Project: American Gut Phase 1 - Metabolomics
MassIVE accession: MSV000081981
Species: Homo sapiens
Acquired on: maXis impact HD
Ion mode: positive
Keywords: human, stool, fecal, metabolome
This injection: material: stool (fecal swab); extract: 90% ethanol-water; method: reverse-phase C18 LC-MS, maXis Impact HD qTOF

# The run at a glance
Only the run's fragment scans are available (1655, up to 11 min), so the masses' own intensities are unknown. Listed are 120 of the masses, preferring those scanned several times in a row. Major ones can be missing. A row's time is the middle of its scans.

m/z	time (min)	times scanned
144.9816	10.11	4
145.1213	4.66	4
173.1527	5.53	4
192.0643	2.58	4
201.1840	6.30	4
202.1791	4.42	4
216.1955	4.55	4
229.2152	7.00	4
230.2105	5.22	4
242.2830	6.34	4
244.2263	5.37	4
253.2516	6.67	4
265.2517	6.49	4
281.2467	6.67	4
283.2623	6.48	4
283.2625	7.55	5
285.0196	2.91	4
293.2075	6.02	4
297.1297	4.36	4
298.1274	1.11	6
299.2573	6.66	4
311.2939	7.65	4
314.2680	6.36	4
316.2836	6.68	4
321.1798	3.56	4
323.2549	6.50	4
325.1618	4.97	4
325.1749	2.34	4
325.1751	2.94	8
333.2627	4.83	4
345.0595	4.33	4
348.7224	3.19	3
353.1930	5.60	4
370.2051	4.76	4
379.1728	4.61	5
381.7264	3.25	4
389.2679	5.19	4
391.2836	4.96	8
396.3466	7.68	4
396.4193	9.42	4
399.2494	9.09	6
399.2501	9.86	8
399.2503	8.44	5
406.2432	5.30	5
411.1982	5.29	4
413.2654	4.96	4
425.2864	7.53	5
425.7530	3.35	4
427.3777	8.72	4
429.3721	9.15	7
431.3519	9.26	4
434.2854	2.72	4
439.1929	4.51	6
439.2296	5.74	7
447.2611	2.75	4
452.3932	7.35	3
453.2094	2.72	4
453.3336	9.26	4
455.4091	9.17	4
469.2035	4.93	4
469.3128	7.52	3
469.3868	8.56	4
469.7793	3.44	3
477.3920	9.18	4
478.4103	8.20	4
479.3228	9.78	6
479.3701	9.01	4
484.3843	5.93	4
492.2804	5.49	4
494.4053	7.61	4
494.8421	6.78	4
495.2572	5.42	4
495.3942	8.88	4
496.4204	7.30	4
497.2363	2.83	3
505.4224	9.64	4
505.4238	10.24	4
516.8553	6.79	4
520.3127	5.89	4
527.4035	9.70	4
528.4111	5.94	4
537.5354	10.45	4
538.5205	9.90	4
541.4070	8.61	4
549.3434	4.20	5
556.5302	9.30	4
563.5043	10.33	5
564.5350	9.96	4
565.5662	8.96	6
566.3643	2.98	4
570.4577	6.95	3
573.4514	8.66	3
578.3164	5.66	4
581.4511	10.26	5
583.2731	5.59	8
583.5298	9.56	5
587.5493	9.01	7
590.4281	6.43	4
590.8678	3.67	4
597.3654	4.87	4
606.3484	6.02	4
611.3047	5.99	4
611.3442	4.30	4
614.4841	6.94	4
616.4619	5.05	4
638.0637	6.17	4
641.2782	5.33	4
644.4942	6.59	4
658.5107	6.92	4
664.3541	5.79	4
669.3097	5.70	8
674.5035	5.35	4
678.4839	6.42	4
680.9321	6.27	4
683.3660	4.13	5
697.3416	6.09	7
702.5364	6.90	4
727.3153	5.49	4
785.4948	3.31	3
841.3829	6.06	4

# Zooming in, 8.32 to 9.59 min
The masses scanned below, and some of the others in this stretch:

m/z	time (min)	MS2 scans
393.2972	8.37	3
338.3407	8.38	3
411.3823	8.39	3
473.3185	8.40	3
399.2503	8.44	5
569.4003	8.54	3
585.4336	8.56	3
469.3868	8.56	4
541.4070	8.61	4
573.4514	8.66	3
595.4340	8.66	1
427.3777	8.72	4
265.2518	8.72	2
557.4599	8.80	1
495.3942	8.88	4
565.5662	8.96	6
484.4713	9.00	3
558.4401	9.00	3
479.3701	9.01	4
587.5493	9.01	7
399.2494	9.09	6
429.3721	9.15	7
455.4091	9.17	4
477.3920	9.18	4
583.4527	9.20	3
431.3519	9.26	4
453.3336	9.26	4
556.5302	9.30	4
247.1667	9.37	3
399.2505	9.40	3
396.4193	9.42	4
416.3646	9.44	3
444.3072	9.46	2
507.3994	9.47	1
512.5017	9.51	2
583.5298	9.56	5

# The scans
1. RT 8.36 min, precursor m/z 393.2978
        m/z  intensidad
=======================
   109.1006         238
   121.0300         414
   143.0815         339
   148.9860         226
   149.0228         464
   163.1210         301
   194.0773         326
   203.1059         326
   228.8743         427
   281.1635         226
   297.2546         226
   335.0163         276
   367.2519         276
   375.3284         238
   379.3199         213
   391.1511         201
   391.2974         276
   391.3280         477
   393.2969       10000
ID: Tentative composition C24H41O4+. A better scan would help confirm this.

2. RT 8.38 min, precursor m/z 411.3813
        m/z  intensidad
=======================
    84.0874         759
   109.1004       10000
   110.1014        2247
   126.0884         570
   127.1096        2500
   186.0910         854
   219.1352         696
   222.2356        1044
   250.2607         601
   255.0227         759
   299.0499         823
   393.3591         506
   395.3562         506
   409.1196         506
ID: C26H51O3+; most likely C26H50O3 as [M+H]+. No structure assigned. A better scan would help confirm this.
Annotated peaks:
  109.1004 C8H13+

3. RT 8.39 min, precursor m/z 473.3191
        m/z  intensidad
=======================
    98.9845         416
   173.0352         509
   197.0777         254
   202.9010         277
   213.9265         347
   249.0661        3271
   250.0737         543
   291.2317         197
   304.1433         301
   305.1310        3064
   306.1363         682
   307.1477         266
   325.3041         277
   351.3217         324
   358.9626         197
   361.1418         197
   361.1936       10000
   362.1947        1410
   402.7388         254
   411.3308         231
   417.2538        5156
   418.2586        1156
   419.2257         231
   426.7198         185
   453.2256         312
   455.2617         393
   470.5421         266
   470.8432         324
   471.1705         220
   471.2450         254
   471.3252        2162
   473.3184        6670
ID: Tentative composition C29H46O3P+. A better scan would help confirm this.

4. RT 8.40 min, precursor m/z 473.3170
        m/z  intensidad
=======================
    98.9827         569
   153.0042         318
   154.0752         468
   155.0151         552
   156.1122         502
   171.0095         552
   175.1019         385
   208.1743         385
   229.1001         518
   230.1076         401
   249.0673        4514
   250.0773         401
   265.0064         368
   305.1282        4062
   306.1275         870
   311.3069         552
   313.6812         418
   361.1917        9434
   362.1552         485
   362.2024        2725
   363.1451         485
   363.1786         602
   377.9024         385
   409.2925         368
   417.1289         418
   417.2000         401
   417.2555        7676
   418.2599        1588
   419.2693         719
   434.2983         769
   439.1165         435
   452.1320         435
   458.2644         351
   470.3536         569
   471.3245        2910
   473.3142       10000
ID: C29H46O3P+; most likely C29H45O3P as [M+H]+. No structure assigned. Likely class: Benzene and substituted derivatives.
Ranked candidates for C29H45O3P [M+H]+:
  CC(C)(C)c1ccc(OP(C)(=O)Oc2ccc(C(C)(C)C)cc2C(C)(C)C)c(C(C)(C)C)c1: 0.25
  bis(2,4-ditert-butylphenyl) methyl phosphite, COP(Oc1ccc(C(C)(C)C)cc1C(C)(C)C)Oc1ccc(C(C)(C)C)cc1C(C)(C)C: 0.14
  Cc1cc(C(C)(C)C)c(OP(O)Oc2ccc(C(C)(C)C)cc2C(C)(C)C)c(C(C)(C)C)c1: 0.11
  none of these: 0.50
Annotated peaks:
  229.1001 C18H13+
  305.1282 C17H22O3P+
  361.1917 C21H30O3P+
  417.2555 C25H38O3P+ (C4H8 lost)
  419.2693 C25H40O3P+ (C4H6 lost)
  473.3142 precursor

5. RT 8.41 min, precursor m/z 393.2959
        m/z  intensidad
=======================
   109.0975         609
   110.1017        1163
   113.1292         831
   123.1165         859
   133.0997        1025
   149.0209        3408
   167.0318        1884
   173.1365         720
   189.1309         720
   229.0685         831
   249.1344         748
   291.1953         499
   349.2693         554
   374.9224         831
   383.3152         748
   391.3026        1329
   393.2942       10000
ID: Tentative composition C22H42NaO4+. A better scan would help confirm this.

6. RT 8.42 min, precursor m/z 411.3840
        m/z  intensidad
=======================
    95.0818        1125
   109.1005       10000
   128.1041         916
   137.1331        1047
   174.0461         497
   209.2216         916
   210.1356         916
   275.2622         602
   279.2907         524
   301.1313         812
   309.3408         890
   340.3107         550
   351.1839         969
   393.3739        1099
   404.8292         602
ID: Tentative composition C26H51O3+.
Ranked candidates for C26H50O3 [M+H]+:
  octyl (Z,12R)-12-hydroxyoctadec-9-enoate, CCCCCCCCOC(=O)CCCCCCCC=CCC(O)CCCCCC: 0.05
  3-hydroxy-oxacycloheptacosan-2-one, O=C1OCCCCCCCCCCCCCCCCCCCCCCCCC1O: 0.04
  6-(oxiran-2-yl)hexyl octadecanoate, CCCCCCCCCCCCCCCCCC(=O)OCCCCCCC1CO1: 0.03
  none of these: 0.88
Annotated peaks:
  109.1005 C8H13+

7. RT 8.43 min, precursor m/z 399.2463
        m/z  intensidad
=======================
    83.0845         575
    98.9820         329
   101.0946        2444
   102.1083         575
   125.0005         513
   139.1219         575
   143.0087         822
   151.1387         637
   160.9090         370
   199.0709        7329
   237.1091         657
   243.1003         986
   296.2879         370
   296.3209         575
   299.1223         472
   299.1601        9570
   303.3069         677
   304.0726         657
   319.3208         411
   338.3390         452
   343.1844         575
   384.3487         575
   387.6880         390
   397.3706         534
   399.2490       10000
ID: By mass alone: 139.1219 C8H15N2+, 83.0845 C6H11+. Formula candidates: C19H32N6NaO2+ 0.29. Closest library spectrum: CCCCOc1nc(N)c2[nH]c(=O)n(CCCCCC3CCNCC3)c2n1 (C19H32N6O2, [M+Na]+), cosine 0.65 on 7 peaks; too weak to name it.

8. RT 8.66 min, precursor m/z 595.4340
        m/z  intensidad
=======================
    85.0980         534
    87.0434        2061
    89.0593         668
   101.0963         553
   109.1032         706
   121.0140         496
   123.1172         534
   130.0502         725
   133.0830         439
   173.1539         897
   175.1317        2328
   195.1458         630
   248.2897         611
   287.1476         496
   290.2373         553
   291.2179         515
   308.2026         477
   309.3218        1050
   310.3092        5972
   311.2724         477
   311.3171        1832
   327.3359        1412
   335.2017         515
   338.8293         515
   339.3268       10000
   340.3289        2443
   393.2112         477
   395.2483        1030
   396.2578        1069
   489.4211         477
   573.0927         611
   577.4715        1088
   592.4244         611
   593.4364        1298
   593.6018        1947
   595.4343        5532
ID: Tentative composition C36H60NaO5+. Another ion of the same compound would help confirm this.

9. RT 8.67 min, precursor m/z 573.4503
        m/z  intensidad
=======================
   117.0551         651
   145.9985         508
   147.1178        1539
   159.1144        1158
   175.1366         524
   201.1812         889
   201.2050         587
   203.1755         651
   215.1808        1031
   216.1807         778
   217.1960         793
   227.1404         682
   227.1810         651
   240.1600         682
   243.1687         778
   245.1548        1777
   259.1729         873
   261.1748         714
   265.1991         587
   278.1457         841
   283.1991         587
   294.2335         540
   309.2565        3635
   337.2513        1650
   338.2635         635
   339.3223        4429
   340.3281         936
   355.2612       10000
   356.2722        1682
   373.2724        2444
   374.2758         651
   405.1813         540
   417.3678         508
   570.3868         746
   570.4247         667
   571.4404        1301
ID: Composition C36H61O5+; not identified further. A better scan would help confirm this.
Annotated peaks:
  117.0551 C5H9O3+
  265.1991 C13H29O5+
  309.2565 C23H33+
  339.3223 C22H43O2+
  355.2612 C24H35O2+
  373.2724 C24H37O3+

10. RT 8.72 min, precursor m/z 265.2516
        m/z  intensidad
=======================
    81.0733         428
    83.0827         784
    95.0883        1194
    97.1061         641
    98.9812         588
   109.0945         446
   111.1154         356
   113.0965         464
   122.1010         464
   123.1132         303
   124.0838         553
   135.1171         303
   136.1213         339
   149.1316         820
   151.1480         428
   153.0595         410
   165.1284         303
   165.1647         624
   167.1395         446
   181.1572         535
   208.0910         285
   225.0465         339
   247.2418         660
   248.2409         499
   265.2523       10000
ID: Composition C18H33O+; not identified further.

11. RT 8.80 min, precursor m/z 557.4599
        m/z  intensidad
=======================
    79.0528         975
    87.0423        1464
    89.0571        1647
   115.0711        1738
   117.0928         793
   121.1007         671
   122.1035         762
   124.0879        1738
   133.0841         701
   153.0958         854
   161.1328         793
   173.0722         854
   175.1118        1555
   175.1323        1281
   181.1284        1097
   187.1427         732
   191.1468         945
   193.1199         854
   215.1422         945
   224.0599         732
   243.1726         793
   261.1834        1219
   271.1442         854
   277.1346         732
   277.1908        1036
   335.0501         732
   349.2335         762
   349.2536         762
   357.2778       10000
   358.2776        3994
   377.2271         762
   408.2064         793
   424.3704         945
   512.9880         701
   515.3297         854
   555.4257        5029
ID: Tentative composition C36H61O4+. A better scan would help confirm this.

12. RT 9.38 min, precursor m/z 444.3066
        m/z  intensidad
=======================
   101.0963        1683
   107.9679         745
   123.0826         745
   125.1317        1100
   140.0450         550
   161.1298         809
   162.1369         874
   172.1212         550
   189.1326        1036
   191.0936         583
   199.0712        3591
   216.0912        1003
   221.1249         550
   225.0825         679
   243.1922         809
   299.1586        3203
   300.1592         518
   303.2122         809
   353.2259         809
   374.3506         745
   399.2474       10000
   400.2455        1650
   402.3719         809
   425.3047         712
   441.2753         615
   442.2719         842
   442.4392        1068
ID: Mass differences fit C2H7N to 399.2474. By mass alone: 125.1317 C9H17+, 101.0963 C6H13O+. No confident formula. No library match.

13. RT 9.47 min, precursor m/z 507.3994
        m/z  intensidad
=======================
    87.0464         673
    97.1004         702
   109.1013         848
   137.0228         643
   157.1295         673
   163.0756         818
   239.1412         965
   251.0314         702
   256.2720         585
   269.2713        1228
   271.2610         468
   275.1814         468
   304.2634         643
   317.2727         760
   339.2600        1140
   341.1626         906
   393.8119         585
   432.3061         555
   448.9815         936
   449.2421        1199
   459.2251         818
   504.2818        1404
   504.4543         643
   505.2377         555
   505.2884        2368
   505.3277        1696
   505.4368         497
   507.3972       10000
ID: By mass alone: 109.1013 C8H13+, 97.1004 C7H13+. No confident formula. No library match.

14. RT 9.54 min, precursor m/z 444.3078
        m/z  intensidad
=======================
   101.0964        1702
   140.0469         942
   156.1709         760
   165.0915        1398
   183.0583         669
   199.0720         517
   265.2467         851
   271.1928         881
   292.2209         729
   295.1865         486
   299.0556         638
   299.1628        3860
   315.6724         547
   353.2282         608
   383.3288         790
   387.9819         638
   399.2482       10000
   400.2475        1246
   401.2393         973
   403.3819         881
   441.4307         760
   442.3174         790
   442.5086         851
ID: Mass differences fit C2H7N to 399.2482. By mass alone: 101.0964 C6H13O+. No confident formula. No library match.

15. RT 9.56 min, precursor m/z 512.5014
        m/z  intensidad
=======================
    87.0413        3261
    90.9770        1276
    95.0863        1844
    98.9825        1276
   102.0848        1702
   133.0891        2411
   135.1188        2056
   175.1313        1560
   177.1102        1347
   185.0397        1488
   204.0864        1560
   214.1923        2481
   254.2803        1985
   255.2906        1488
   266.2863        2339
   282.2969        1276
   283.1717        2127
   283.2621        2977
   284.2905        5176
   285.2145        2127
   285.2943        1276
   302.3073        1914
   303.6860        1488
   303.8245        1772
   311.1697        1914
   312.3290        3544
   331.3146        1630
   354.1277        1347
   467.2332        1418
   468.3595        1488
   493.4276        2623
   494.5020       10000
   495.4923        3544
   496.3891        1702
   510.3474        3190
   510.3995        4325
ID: Composition C32H66NO3+; not identified further. A better scan would help confirm this. Some main peaks are unassigned, so the spectrum may be mixed.

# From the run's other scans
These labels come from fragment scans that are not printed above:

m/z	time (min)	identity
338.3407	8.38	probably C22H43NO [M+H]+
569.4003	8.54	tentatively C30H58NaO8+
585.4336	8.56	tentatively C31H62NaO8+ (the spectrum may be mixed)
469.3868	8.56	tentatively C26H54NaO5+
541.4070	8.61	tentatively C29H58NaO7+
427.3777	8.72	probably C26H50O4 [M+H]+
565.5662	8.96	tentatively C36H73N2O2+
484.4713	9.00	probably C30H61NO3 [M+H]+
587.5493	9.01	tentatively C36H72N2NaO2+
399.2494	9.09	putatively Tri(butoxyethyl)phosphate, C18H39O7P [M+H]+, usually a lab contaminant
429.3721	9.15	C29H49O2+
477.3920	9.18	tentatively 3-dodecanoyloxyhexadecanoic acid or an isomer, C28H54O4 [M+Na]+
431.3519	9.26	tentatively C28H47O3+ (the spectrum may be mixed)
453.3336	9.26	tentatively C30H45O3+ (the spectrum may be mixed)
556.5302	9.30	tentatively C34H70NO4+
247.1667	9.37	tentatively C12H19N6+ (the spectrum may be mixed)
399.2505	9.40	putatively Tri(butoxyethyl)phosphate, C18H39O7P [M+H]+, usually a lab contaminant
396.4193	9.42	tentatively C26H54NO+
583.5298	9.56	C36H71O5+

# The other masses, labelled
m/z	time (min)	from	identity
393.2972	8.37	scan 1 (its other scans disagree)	tentatively C24H41O4+
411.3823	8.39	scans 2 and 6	probably C26H50O3 [M+H]+
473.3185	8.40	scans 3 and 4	probably C29H45O3P [M+H]+
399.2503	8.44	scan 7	unassigned
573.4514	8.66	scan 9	probably C36H61O5+
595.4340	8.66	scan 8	tentatively C36H60NaO5+
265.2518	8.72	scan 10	probably C18H33O+
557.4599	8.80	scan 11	tentatively C36H61O4+
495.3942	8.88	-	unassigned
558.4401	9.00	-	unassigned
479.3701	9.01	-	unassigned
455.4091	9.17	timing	probably [M+H]+ of the molecule that gives 477.3920 (tentatively 3-dodecanoyloxyhexadecanoic acid or an isomer)
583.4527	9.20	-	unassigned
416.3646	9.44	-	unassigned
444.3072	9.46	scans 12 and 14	unassigned
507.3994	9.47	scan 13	unassigned
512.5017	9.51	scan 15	probably C32H66NO3+ (the spectrum may be mixed)

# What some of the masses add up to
- At 9.18 min, 2 masses probably come from one molecule, tentatively 3-dodecanoyloxyhexadecanoic acid or an isomer (C28H54O4): 477.3920 [M+Na]+ and 455.4091 [M+H]+.